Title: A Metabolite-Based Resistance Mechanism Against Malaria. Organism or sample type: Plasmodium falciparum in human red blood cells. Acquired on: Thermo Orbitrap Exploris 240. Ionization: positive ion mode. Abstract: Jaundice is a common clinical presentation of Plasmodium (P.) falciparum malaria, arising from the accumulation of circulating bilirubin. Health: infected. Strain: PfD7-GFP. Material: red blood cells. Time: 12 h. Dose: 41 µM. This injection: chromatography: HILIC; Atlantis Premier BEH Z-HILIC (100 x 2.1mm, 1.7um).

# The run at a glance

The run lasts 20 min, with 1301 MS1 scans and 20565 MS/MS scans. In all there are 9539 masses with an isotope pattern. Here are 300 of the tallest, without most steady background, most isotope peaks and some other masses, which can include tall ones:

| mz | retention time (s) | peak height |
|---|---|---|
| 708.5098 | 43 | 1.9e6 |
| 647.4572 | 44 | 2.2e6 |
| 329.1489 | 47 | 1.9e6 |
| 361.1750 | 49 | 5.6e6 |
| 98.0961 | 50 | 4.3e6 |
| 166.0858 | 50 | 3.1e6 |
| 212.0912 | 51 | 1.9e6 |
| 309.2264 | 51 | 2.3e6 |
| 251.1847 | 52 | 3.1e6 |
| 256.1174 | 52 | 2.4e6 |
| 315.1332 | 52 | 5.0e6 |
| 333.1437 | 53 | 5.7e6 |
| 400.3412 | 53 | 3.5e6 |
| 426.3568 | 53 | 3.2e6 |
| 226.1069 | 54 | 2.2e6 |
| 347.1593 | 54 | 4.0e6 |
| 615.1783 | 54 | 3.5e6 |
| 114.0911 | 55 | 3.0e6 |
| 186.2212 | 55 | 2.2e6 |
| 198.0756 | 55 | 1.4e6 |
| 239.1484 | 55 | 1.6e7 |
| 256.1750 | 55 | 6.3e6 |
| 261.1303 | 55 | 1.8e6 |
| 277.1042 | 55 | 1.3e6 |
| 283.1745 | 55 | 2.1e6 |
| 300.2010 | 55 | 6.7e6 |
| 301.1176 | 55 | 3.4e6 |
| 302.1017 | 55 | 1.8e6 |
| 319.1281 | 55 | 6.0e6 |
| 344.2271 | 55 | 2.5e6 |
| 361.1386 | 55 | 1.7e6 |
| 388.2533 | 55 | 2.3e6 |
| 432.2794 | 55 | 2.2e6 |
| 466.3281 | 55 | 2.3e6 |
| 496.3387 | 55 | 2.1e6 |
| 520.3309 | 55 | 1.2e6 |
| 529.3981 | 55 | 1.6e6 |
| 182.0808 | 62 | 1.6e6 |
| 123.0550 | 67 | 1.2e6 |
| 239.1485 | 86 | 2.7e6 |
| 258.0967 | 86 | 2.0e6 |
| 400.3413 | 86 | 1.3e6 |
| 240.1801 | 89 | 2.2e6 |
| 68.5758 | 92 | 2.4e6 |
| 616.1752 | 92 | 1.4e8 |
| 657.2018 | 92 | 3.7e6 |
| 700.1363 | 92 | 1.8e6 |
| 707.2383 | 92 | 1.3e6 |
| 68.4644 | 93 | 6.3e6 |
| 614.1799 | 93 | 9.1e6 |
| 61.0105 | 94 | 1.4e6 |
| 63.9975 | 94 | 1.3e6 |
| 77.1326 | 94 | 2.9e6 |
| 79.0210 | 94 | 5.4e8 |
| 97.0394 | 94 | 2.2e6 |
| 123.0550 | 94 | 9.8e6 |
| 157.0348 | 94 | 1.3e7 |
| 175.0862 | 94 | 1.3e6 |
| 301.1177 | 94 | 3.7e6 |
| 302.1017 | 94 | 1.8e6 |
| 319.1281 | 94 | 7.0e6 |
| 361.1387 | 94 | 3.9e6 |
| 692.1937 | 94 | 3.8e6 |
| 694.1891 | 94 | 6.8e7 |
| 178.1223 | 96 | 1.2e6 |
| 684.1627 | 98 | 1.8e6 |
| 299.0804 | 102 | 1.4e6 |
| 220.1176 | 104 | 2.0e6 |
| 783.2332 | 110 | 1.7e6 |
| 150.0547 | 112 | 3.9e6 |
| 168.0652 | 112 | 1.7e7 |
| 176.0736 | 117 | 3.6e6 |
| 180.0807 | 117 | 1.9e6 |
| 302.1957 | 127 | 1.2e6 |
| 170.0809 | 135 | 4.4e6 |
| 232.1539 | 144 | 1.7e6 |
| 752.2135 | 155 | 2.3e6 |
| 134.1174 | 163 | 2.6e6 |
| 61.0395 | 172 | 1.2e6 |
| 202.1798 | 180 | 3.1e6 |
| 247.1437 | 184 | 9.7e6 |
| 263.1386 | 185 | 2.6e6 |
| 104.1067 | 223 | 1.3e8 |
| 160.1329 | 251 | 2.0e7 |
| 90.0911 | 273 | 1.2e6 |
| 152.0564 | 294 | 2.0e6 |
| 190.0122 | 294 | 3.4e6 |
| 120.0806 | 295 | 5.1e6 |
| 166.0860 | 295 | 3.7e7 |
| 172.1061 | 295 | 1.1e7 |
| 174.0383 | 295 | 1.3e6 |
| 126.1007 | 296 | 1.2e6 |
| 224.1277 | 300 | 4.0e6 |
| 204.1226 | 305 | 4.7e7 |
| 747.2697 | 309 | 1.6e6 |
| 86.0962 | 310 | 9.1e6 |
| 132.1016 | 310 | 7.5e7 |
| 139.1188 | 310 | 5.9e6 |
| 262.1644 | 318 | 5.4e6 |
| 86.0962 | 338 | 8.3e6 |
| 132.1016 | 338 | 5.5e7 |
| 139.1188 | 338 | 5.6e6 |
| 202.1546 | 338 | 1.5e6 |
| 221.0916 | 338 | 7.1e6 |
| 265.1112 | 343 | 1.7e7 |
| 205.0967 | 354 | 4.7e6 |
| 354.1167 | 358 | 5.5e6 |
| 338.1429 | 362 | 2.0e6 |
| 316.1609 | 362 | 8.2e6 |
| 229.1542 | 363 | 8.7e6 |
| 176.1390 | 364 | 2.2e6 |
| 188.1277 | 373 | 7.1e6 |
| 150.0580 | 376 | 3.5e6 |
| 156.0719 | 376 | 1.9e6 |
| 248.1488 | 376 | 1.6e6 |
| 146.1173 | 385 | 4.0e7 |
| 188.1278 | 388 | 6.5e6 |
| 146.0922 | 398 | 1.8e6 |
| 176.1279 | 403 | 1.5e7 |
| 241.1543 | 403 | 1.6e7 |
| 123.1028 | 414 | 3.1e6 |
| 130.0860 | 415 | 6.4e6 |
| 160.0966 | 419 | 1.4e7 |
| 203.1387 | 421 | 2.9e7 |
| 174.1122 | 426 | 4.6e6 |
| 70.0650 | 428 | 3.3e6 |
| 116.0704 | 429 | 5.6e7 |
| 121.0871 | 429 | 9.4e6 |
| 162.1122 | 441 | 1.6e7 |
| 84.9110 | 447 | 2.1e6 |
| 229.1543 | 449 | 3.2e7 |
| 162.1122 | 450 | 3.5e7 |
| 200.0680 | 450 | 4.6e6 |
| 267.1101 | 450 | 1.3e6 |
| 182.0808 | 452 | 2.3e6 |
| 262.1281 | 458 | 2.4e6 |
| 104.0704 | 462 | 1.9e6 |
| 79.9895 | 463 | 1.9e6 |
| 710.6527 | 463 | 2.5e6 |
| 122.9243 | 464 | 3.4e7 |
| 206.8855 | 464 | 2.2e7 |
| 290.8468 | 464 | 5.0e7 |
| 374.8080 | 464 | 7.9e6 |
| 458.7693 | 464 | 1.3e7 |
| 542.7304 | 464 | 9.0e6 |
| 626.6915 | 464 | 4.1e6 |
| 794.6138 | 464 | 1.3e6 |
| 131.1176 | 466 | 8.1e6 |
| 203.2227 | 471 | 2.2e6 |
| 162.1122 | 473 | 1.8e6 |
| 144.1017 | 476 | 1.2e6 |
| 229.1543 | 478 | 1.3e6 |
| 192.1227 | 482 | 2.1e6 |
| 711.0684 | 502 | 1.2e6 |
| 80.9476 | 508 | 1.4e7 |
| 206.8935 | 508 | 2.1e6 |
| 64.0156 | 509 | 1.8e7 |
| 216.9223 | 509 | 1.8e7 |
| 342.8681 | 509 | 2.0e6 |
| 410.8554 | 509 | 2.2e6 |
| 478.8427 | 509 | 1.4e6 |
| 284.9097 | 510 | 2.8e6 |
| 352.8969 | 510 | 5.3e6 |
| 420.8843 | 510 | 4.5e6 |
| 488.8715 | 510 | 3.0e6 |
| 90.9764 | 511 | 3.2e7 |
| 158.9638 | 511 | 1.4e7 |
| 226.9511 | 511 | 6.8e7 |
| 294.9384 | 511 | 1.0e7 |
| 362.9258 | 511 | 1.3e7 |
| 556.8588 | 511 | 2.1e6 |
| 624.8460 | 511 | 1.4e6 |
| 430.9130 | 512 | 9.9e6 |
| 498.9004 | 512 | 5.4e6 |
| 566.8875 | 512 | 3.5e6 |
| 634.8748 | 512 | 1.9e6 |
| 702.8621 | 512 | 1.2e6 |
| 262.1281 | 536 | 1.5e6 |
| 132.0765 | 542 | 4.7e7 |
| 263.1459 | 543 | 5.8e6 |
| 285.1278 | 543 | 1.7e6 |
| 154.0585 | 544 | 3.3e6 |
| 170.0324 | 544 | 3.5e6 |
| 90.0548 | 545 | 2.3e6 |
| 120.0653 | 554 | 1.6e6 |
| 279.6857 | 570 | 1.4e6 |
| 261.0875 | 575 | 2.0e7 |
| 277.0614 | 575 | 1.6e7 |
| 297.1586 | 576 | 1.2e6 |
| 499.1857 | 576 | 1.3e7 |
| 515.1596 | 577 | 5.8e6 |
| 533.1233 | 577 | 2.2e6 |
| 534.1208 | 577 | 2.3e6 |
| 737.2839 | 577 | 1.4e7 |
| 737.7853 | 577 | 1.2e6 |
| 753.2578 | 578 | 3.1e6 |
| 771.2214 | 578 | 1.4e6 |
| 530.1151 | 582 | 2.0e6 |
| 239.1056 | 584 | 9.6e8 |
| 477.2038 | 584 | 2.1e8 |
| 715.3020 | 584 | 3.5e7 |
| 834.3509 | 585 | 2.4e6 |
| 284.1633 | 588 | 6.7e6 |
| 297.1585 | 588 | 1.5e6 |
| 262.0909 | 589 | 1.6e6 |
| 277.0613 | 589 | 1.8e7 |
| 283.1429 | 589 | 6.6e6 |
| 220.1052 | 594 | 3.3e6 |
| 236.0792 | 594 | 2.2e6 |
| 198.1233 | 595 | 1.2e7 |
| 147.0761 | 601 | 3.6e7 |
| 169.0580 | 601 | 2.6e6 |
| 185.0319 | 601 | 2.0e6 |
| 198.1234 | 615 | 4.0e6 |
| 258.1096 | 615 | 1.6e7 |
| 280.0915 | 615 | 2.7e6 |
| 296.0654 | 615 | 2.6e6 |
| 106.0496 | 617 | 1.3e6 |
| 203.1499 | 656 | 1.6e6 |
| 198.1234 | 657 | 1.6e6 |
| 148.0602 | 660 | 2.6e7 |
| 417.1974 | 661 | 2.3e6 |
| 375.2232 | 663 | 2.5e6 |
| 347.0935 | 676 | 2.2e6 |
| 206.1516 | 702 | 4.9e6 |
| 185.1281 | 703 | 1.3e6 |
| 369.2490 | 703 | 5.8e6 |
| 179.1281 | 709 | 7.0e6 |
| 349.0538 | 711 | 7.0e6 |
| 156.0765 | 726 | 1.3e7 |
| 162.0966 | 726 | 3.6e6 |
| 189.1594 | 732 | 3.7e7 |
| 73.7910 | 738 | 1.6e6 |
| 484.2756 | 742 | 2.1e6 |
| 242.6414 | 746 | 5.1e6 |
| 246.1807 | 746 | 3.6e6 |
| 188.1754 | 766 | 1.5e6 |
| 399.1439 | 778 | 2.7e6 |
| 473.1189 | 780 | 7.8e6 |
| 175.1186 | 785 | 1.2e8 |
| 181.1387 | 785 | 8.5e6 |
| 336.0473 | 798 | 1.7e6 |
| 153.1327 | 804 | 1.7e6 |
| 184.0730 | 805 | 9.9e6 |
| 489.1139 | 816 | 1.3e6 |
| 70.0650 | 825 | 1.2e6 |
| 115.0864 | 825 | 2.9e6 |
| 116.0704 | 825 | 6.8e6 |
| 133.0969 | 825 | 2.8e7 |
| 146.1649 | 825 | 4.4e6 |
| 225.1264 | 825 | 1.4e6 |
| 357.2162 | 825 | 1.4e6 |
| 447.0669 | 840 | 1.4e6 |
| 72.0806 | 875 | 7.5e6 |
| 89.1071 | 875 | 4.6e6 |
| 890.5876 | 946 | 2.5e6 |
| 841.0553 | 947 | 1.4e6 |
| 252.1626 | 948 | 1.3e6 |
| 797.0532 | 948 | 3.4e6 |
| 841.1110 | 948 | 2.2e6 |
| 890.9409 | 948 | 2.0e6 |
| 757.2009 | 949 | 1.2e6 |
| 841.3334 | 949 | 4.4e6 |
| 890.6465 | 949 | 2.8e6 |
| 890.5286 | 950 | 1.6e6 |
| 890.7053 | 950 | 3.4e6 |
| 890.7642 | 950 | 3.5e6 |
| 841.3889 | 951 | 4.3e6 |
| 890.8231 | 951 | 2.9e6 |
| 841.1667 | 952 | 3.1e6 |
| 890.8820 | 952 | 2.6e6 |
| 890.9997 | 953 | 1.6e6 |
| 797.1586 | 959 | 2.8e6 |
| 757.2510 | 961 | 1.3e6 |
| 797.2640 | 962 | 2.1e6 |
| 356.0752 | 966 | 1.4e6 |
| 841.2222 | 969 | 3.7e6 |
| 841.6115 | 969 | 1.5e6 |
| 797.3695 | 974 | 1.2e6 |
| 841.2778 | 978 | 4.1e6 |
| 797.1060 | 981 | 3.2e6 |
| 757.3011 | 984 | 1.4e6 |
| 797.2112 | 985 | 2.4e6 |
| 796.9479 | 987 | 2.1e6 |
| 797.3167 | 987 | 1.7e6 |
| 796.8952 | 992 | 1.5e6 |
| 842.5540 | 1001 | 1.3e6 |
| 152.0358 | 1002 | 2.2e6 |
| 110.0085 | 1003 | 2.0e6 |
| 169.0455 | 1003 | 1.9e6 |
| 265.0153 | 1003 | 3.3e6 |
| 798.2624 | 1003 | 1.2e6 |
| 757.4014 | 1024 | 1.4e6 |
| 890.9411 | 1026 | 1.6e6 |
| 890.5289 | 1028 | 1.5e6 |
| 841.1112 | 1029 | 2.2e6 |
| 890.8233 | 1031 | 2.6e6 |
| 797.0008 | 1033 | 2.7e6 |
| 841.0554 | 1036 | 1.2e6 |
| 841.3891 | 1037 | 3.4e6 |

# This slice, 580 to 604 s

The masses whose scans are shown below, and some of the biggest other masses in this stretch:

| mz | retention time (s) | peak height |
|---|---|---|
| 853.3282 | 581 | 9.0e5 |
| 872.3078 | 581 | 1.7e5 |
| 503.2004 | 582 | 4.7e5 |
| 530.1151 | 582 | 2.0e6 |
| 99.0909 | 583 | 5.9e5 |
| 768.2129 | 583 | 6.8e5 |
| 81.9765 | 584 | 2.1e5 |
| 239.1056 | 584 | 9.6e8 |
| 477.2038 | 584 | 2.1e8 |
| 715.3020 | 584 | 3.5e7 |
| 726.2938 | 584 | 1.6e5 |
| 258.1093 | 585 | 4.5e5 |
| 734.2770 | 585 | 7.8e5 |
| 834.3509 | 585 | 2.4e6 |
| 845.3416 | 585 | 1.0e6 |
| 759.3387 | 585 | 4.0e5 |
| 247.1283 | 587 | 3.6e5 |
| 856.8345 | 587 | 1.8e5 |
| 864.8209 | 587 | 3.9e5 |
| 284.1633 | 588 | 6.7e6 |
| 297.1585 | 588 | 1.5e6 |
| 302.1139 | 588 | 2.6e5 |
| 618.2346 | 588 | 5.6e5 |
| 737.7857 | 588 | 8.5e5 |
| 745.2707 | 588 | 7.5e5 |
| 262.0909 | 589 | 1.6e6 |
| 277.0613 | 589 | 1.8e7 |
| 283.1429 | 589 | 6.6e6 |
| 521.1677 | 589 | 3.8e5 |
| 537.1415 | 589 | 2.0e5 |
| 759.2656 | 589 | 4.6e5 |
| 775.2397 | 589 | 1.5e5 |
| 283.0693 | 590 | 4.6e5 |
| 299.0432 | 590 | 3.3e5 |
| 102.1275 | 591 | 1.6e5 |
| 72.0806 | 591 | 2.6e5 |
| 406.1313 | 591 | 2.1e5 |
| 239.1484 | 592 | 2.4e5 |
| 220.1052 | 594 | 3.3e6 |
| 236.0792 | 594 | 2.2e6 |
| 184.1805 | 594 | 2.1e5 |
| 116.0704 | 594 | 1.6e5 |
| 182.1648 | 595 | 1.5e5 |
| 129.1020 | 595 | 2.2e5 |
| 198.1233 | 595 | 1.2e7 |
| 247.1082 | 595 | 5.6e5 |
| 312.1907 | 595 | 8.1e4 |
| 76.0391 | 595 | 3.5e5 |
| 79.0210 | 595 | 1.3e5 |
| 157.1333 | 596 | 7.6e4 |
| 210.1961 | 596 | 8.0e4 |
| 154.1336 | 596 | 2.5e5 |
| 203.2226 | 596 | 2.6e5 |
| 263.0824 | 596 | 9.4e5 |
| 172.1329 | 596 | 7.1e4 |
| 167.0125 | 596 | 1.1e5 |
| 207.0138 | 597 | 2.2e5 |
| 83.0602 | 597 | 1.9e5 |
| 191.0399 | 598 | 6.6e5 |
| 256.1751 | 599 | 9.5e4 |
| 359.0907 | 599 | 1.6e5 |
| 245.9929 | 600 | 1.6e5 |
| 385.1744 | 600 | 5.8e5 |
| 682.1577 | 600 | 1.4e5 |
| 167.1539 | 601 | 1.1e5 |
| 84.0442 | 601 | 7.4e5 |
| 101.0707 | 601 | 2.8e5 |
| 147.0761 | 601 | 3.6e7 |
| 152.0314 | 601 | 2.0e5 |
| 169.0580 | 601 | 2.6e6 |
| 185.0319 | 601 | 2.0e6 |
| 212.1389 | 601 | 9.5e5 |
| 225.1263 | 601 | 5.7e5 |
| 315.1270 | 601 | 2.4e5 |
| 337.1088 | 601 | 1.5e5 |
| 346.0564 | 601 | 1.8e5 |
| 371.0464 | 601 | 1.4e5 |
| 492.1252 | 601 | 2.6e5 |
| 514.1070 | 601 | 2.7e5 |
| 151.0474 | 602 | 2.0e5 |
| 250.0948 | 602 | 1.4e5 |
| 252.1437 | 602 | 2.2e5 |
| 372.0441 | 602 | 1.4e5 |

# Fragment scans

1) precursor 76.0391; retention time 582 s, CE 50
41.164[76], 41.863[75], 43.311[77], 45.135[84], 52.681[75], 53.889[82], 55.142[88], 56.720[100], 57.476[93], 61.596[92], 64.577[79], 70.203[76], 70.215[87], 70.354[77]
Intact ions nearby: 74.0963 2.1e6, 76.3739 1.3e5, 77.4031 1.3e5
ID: Tentative composition C2H6NO2+. Much of the strong signal is not assigned to this ion.

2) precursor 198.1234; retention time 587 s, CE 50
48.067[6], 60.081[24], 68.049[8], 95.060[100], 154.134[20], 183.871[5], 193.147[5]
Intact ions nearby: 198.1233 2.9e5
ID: [M+H]+ of C9H15N3O2, probably Hercynine, C[N+](C)(C)C(Cc1cnc[nH]1)C(=O)[O-]. Likely class: Carboxylic acids and derivatives.
Ranked candidates for C9H15N3O2 [M+H]+: Hercynine, C[N+](C)(C)C(Cc1cnc[nH]1)C(=O)[O-], p=70% | other, p=30%
Annotated peaks: m/z 154.134 C8H16N3+ (loss of CO2) | m/z 95.060 C5H7N2+ (loss of C4H9NO2) | m/z 68.049 C4H6N+ (loss of C5H10N2O2) | m/z 60.081 C3H10N+ protonated trimethylamine

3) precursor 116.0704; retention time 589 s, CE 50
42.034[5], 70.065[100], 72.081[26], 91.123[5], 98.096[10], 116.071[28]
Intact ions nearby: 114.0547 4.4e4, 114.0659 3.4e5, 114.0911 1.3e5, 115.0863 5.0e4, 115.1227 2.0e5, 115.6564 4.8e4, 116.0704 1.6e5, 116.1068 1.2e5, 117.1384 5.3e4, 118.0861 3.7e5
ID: C5H10NO2+; most likely C5H9NO2 as [M+H]+. No structure assigned. Likely class: Carboxylic acids and derivatives. The spectrum may be mixed.
Ranked candidates for C5H9NO2 [M+H]+: Proline, O=C(O)C1CCCN1, p=37% | other, p=63%
Annotated peaks: m/z 116.071 C5H10NO2+ precursor | m/z 72.081 C4H10N+ (loss of CO2) | m/z 70.065 C4H8N+ (loss of CH2O2) | m/z 42.034 C2H4N+ (loss of C3H6O2)

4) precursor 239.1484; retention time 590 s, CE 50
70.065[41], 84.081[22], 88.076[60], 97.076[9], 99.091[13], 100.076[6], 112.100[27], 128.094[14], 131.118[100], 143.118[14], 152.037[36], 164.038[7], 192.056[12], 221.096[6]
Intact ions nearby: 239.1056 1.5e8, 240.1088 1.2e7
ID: Low-mass fragments fit 143.118 C7H15N2O+, 131.118 C6H15N2O+, 100.076 C5H10NO+, 99.091 C5H11N2+, 97.076 C5H9N2+, 88.076 C4H10NO+, 84.081 C5H10N+, 70.065 C4H8N+. The spectrum may be mixed.

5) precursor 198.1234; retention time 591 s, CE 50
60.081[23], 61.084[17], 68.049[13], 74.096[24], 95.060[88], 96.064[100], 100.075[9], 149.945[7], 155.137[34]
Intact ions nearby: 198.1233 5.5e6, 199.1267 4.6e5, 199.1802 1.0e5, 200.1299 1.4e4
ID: Tentative composition C9H16N3O2+. Much of the strong signal is not assigned to this ion.

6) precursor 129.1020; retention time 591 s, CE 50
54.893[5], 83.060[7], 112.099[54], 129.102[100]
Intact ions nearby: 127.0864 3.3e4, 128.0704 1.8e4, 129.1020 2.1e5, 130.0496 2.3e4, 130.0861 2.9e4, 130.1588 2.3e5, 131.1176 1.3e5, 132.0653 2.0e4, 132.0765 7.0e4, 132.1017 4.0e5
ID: C6H13N2O+; most likely C6H12N2O as [M+H]+. No structure assigned.
Ranked candidates for C6H12N2O [M+H]+: N-(3,4,5,6-tetrahydro-2H-azepin-7-yl)hydroxylamine, ONC1=NCCCCC1, p=37% | other, p=63%
Annotated peaks: m/z 129.102 C6H13N2O+ precursor | m/z 83.060 C4H7N2+ (loss of C2H6O)

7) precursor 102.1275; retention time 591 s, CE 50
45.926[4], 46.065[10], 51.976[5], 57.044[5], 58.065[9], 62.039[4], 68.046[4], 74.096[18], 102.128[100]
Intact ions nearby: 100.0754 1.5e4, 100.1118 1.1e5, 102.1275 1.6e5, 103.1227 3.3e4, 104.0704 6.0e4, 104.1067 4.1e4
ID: Tentatively Triethylamine, CCN(CC)CC (C6H15N, [M+H]+). Likely class: Organonitrogen compounds.
Ranked candidates for C6H15N [M+H]+: Triethylamine, CCN(CC)CC, p=68% | other, p=32%
Annotated peaks: m/z 102.128 C6H16N+ precursor | m/z 74.096 C4H12N+ (loss of C2H4) | m/z 58.065 C3H8N+ (loss of C3H8) | m/z 46.065 C2H8N+ (loss of C4H8)

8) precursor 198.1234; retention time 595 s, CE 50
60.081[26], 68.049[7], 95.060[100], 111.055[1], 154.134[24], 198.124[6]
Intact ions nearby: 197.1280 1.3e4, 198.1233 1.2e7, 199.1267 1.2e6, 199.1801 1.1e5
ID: [M+H]+ of C9H15N3O2, probably Hercynine, C[N+](C)(C)C(Cc1cnc[nH]1)C(=O)[O-]. Likely class: Carboxylic acids and derivatives.
Ranked candidates for C9H15N3O2 [M+H]+: Hercynine, C[N+](C)(C)C(Cc1cnc[nH]1)C(=O)[O-], p=71% | other, p=29%
Annotated peaks: m/z 198.124 C9H16N3O2+ precursor | m/z 154.134 C8H16N3+ (loss of CO2) | m/z 95.060 C5H7N2+ (loss of C4H9NO2) | m/z 68.049 C4H6N+ (loss of C5H10N2O2) | m/z 60.081 C3H10N+ protonated trimethylamine

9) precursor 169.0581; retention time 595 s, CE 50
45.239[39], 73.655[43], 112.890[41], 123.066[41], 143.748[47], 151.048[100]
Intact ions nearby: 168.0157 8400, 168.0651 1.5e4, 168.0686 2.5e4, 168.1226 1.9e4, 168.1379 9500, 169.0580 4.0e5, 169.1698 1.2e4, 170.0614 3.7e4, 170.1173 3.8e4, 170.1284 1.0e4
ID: Tentative composition C5H10N2NaO3+. Much of the strong signal is not assigned to this ion.

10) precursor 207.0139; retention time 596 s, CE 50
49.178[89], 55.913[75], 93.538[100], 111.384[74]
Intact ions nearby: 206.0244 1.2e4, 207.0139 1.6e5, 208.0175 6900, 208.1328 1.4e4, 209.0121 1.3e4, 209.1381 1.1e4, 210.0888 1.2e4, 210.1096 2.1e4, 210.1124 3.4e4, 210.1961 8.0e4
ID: Tentative composition C5H9KN2NaO3+. Another ion of the same compound would help confirm this. Much of the strong signal is not assigned to this ion.

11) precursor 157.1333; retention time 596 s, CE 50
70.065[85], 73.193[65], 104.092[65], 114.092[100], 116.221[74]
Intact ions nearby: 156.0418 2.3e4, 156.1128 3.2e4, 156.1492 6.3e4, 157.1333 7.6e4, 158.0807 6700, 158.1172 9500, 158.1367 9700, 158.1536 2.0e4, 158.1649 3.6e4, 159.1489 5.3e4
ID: C8H17N2O+; most likely C8H16N2O as [M+H]+. No structure assigned. Much of the strong signal is not assigned to this ion.

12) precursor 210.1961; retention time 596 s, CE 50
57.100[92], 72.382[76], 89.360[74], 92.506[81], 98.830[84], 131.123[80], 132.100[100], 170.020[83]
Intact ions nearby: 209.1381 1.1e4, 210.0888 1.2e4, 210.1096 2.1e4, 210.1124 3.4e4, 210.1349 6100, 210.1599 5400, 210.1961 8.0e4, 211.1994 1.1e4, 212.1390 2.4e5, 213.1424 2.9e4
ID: Tentative composition C12H24N3+. This scan alone may not settle the call. Much of the strong signal is not assigned to this ion.

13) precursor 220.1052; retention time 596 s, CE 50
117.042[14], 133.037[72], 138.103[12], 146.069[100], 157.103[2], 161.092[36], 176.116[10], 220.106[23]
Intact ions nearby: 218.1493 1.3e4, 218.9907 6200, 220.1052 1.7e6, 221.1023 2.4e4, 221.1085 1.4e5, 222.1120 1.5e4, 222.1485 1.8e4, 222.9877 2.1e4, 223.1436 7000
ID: Appears at about the same time as scan 2, and together they fit one molecule, C9H15N3O2, as [M+H]+ there and [M+Na]+ here. Tentatively Hercynine, C[N+](C)(C)C(Cc1cnc[nH]1)C(=O)[O-] (C9H15N3O2, [M+Na]+). Likely class: Carboxylic acids and derivatives.
Ranked candidates for C9H15N3O2 [M+Na]+: Hercynine, C[N+](C)(C)C(Cc1cnc[nH]1)C(=O)[O-], p=58% | other, p=42%
Annotated peaks: m/z 220.106 C9H15N3NaO2+ precursor | m/z 176.116 C8H15N3Na+ (loss of CO2) | m/z 146.069 C6H9N3Na+ (loss of C3H6O2) | m/z 138.103 C7H12N3+ (loss of C2H3NaO2) | m/z 133.037 C5H6N2NaO+ (loss of C4H9NO) | m/z 117.042 C5H6N2Na+ (loss of C4H9NO2)

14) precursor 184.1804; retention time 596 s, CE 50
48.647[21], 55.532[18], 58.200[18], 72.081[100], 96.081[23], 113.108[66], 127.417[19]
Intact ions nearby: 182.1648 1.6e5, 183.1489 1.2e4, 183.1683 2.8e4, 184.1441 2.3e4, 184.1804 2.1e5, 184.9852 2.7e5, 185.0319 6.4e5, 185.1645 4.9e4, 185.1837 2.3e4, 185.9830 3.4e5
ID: Ion formula C10H22N3+; adduct and structure open.
Annotated peaks: m/z 113.108 C6H13N2+ (loss of C4H9N) | m/z 96.081 C6H10N+ (loss of C4H12N2) | m/z 72.081 C4H10N+ (loss of C6H12N2)

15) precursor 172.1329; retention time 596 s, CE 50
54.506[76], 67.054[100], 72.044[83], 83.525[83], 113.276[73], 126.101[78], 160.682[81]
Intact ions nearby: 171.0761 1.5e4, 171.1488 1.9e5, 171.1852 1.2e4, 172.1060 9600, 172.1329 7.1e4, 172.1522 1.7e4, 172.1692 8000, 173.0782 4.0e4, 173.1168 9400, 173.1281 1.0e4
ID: C9H18NO2+; most likely C9H17NO2 as [M+H]+. No structure assigned. Much of the strong signal is not assigned to this ion.

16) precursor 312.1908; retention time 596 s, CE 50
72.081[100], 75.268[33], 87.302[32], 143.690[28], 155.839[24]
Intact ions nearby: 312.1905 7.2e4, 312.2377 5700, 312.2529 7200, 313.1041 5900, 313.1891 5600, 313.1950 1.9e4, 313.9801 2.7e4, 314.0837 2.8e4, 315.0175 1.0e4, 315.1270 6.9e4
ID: Tentative composition C15H26N3O4+. This scan alone may not settle the call. Much of the strong signal is not assigned to this ion.

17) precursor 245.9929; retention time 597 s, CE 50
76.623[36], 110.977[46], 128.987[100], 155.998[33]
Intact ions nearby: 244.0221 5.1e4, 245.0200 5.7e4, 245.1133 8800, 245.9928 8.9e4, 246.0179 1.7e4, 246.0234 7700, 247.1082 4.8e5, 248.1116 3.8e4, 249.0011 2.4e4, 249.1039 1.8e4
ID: Reads as inorganic or metal-containing ion.

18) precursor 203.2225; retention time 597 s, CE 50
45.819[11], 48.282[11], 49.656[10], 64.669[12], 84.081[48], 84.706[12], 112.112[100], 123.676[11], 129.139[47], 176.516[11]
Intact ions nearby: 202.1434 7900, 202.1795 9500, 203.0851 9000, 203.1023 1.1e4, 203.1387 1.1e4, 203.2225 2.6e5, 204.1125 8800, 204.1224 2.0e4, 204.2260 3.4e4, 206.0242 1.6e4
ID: Spermine, NCCCNCCCCNCCCN; C10H26N4, [M+H]+. No standard was run. Much of the strong signal is not assigned to this ion.

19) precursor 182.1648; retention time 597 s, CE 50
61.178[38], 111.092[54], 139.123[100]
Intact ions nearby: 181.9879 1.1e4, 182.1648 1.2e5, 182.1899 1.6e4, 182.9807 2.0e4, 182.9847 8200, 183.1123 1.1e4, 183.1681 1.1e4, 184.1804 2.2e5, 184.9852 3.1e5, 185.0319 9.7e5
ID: Ion formula C10H20N3+; adduct and structure open.
Annotated peaks: m/z 139.123 C8H15N2+ (loss of C2H5N) | m/z 111.092 C6H11N2+ (loss of C4H9N)

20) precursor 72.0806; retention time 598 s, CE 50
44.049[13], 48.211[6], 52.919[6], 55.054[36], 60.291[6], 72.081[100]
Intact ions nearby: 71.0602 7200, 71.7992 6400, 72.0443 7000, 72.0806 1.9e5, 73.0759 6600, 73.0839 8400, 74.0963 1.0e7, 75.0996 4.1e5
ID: C4H10N+; most likely C4H9N as [M+H]+. No structure assigned.
Ranked candidates for C4H9N [M+H]+: Pyrrolidine, C1CCNC1, p=18% | other, p=82%
Annotated peaks: m/z 72.081 C4H10N+ precursor | m/z 55.054 C4H7+ (loss of NH3) | m/z 44.049 C2H6N+ (loss of C2H4)

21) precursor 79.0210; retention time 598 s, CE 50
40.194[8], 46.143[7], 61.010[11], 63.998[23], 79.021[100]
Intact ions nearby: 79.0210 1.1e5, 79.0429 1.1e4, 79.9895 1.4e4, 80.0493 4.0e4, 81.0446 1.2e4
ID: Dimethyl sulfoxide, C[S+](C)[O-]; C2H6OS, [M+H]+. No standard was run.
Ranked candidates for C2H6OS [M+H]+: Dimethyl sulfoxide, C[S+](C)[O-], p=90% | other, p=10%
Annotated peaks: m/z 79.021 C2H7OS+ precursor | m/z 61.010 C2H5S+ (loss of H2O)

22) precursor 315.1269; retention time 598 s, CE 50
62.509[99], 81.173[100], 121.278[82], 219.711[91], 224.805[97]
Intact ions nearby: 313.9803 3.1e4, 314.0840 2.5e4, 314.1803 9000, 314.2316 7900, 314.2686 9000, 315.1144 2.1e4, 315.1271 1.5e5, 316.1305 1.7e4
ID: Ion formula C10H20N4NaO6+; adduct and structure open. Another ion of the same compound would help confirm this. Much of the strong signal is not assigned to this ion.

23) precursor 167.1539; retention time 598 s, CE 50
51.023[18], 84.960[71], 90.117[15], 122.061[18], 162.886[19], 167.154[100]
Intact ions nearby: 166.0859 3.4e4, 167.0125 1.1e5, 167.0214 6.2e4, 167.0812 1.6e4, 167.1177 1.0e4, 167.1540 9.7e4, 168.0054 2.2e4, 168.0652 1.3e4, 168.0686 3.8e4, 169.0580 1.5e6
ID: Tentative composition C10H19N2+. Much of the strong signal is not assigned to this ion. The spectrum may be mixed.

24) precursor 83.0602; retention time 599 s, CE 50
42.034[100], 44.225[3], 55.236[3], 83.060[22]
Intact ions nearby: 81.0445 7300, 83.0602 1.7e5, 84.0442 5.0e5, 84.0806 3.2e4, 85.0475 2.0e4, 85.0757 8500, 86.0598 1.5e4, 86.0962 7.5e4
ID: Ion formula C4H7N2+; adduct and structure open. This scan alone may not settle the call.
Annotated peaks: m/z 83.060 C4H7N2+ precursor | m/z 42.034 C2H4N+ (loss of C2H3N)

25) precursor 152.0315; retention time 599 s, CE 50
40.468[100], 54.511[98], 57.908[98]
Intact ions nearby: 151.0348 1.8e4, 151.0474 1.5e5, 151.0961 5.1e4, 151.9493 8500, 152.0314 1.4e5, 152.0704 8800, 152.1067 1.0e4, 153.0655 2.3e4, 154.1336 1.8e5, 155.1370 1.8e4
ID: Tentative composition C5H7NNaO3+. Another ion of the same compound would help confirm this. Much of the strong signal is not assigned to this ion.

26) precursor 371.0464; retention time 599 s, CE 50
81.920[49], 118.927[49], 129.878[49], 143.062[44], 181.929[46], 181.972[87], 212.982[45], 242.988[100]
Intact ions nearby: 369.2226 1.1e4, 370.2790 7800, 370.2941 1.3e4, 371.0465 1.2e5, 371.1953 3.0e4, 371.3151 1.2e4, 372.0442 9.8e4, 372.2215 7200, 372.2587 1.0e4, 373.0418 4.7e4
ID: Reads as inorganic or metal-containing ion.

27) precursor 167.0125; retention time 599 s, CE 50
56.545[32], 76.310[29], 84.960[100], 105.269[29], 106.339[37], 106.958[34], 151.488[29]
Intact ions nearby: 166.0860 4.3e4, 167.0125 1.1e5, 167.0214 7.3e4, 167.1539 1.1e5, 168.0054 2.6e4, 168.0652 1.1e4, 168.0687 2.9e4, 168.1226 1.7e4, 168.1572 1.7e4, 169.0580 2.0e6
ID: Reads as inorganic or metal-containing ion. This scan alone may not settle the call. The spectrum may be mixed.

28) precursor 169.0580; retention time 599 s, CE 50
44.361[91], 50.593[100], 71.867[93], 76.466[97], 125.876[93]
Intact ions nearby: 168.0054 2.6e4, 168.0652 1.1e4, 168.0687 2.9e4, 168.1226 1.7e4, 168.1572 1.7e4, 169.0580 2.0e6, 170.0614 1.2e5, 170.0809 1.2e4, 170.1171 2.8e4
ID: Ion formula C5H10N2NaO3+; adduct and structure open. Another ion of the same compound would help confirm this. Much of the strong signal is not assigned to this ion.

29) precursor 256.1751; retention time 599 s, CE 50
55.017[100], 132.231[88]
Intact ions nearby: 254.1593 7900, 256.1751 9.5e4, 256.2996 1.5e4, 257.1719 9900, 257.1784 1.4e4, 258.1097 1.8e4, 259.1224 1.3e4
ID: Tentative composition C10H26NO6+. Another ion of the same compound would help confirm this.

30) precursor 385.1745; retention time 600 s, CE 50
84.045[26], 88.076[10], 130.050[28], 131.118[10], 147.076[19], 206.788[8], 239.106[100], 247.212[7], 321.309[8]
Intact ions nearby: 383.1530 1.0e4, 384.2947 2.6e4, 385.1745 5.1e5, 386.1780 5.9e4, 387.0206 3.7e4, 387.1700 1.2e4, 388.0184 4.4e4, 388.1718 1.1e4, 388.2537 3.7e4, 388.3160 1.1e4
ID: Tentative formulas, best first: C21H25N2O5+ 0.22. Low-mass fragments fit 147.076 C5H11N2O3+, 131.118 C6H15N2O+, 130.050 C5H8NO3+, 88.076 C4H10NO+, 84.045 C4H6NO+.

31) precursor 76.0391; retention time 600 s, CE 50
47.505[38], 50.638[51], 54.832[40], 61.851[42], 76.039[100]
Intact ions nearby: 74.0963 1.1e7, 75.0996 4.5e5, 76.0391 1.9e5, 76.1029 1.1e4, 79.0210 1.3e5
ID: Tentative composition C2H6NO2+. This scan alone may not settle the call. Much of the strong signal is not assigned to this ion.

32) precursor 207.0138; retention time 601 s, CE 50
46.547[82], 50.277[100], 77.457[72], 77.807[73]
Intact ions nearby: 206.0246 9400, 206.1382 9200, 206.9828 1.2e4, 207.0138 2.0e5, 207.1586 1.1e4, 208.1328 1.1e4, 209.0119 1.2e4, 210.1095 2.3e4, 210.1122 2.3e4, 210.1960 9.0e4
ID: Tentative composition C5H9KN2NaO3+. Another ion of the same compound would help confirm this. Much of the strong signal is not assigned to this ion.

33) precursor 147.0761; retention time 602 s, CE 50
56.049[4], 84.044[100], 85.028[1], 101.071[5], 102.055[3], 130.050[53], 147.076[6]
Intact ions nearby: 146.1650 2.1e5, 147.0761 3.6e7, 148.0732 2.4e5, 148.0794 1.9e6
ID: Comes out with scan 9, and the two masses fit one molecule, C5H10N2O3, as [M+Na]+ there and [M+H]+ here. Neutral formula C5H10N2O3 ([M+H]+); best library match Glutamine, SMILES N=C(O)CCC(N)C(=O)O. Compound class: Organic acids and derivatives > Carboxylic acids and derivatives.
Annotated peaks: m/z 147.076 C5H11N2O3+ precursor | m/z 130.050 C5H8NO3+ (loss of NH3) | m/z 102.055 C4H8NO2+ (loss of CH3NO) | m/z 101.071 C4H9N2O+ (loss of CH2O2) | m/z 85.028 C4H5O2+ (loss of CH6N2O) | m/z 84.044 C4H6NO+ (loss of CH5NO2) | m/z 56.049 C3H6N+ (loss of C2H5NO3)

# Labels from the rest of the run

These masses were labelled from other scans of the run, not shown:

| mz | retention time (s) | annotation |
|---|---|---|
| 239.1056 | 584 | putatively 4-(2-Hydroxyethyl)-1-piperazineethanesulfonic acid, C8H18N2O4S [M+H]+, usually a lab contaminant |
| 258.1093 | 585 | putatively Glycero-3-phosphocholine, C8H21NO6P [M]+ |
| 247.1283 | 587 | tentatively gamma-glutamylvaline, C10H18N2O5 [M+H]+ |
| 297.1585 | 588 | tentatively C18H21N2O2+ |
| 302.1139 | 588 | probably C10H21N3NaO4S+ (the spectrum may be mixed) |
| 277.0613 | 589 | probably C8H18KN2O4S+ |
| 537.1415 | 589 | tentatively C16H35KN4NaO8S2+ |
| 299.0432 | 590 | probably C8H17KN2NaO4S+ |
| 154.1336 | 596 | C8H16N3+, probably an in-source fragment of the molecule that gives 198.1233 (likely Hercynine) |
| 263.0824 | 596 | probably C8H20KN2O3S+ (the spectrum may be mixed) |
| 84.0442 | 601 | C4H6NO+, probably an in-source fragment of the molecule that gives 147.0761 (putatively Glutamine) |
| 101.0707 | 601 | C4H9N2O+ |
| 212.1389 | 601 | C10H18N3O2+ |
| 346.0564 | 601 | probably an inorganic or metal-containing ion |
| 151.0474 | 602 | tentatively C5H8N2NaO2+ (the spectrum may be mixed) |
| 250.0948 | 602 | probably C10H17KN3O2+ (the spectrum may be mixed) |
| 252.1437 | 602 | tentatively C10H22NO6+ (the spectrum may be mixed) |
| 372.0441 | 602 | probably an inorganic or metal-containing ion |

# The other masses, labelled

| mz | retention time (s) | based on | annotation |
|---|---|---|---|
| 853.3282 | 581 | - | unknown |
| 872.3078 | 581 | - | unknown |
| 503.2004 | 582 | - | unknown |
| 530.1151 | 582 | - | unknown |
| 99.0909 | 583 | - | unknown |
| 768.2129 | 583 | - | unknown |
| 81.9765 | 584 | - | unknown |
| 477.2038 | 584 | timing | probably [2M+H]+ of the molecule that gives 239.1056 (C8H18N2O4S), usually a lab contaminant |
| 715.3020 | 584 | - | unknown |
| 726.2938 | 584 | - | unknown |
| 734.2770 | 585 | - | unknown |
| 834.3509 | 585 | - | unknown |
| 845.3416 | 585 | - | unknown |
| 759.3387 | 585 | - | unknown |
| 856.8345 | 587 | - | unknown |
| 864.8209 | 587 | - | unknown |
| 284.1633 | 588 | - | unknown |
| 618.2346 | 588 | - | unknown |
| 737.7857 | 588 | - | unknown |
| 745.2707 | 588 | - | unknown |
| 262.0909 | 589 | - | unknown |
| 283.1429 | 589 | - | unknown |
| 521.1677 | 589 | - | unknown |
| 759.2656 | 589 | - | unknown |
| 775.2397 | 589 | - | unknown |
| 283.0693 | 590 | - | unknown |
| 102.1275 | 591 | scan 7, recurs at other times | tentatively Triethylamine, C6H15N [M+H]+, usually a lab contaminant (perhaps background, or a peak's tail) |
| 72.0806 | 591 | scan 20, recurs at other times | probably C4H9N [M+H]+ (perhaps background, or a peak's tail) |
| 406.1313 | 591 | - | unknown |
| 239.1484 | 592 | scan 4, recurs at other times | unknown (perhaps background, or a peak's tail) |
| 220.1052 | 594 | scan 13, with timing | probably [M+Na]+ of the molecule that gives 198.1233 (likely Hercynine) |
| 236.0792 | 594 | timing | probably [M+K]+ of the molecule that gives 198.1233 (likely Hercynine) |
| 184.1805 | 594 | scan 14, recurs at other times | C10H22N3+ (perhaps background, or a peak's tail) |
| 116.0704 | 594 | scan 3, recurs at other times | probably C5H9NO2 [M+H]+ (the spectrum may be mixed) (perhaps background, or a peak's tail) |
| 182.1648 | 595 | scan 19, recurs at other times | C10H20N3+ (perhaps background, or a peak's tail) |
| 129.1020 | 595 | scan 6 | probably C6H12N2O [M+H]+ |
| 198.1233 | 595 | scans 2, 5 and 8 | likely Hercynine, C9H15N3O2 [M+H]+ |
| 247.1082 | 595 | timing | probably [M+Na]+ of the molecule that gives 263.0824 (C8H20N2O3S) |
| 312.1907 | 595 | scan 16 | tentatively C15H26N3O4+ (the spectrum may be mixed) |
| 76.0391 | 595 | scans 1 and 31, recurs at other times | tentatively C2H6NO2+ (the spectrum may be mixed) (perhaps background, or a peak's tail) |
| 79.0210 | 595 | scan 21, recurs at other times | Dimethyl sulfoxide, C2H6OS [M+H]+, usually a lab contaminant (perhaps background, or a peak's tail) |
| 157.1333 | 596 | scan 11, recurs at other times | probably C8H16N2O [M+H]+ (the spectrum may be mixed) (perhaps background, or a peak's tail) |
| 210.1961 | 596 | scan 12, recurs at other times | tentatively C12H24N3+ (the spectrum may be mixed) (perhaps background, or a peak's tail) |
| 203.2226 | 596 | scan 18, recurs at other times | likely Spermine, C10H26N4 [M+H]+ (the spectrum may be mixed) (perhaps background, or a peak's tail) |
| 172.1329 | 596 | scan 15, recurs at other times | probably C9H17NO2 [M+H]+ (the spectrum may be mixed) (perhaps background, or a peak's tail) |
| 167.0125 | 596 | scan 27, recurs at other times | probably an inorganic or metal-containing ion (perhaps background, or a peak's tail) |
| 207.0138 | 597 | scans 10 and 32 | tentatively C5H9KN2NaO3+ (the spectrum may be mixed) |
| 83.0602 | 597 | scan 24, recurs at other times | probably C4H7N2+ (perhaps background, or a peak's tail) |
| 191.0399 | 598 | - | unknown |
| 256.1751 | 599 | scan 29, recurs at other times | tentatively C10H26NO6+ (perhaps background, or a peak's tail) |
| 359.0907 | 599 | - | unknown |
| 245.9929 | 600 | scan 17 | probably an inorganic or metal-containing ion |
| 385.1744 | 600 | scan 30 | unknown |
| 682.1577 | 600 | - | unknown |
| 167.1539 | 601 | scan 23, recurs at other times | tentatively C10H19N2+ (the spectrum may be mixed) (perhaps background, or a peak's tail) |
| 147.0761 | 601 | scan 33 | putatively Glutamine, C5H10N2O3 [M+H]+ |
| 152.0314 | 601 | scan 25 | tentatively C5H7NNaO3+ (the spectrum may be mixed) |
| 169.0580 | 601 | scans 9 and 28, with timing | probably [M+Na]+ of the molecule that gives 147.0761 (putatively Glutamine) |
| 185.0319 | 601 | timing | probably [M+K]+ of the molecule that gives 147.0761 (putatively Glutamine) |
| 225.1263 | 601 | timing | probably [M+H]+ of the molecule that gives 263.0824 (C8H20N2O3S) |
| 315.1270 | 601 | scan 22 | probably C10H20N4NaO6+ (the spectrum may be mixed) |
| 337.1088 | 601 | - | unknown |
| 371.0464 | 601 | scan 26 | probably an inorganic or metal-containing ion |
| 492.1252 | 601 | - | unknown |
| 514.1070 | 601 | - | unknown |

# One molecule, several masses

- At 584 s, 2 masses probably come from one molecule, putatively 4-(2-Hydroxyethyl)-1-piperazineethanesulfonic acid (C8H18N2O4S), usually a lab contaminant: 239.1056 [M+H]+ and 477.2038 [2M+H]+.
- At 595 s, 4 masses probably come from one molecule, likely Hercynine (C9H15N3O2): 198.1233 [M+H]+, 220.1052 [M+Na]+, 236.0792 [M+K]+ and 154.1336 fragment.
- At 596 s, 3 masses probably come from one molecule, C8H20N2O3S: 263.0824 [M+K]+, 225.1263 [M+H]+ and 247.1082 [M+Na]+.
- At 601 s, 4 masses probably come from one molecule, putatively Glutamine (C5H10N2O3): 147.0761 [M+H]+, 169.0580 [M+Na]+, 185.0319 [M+K]+ and 84.0442 fragment.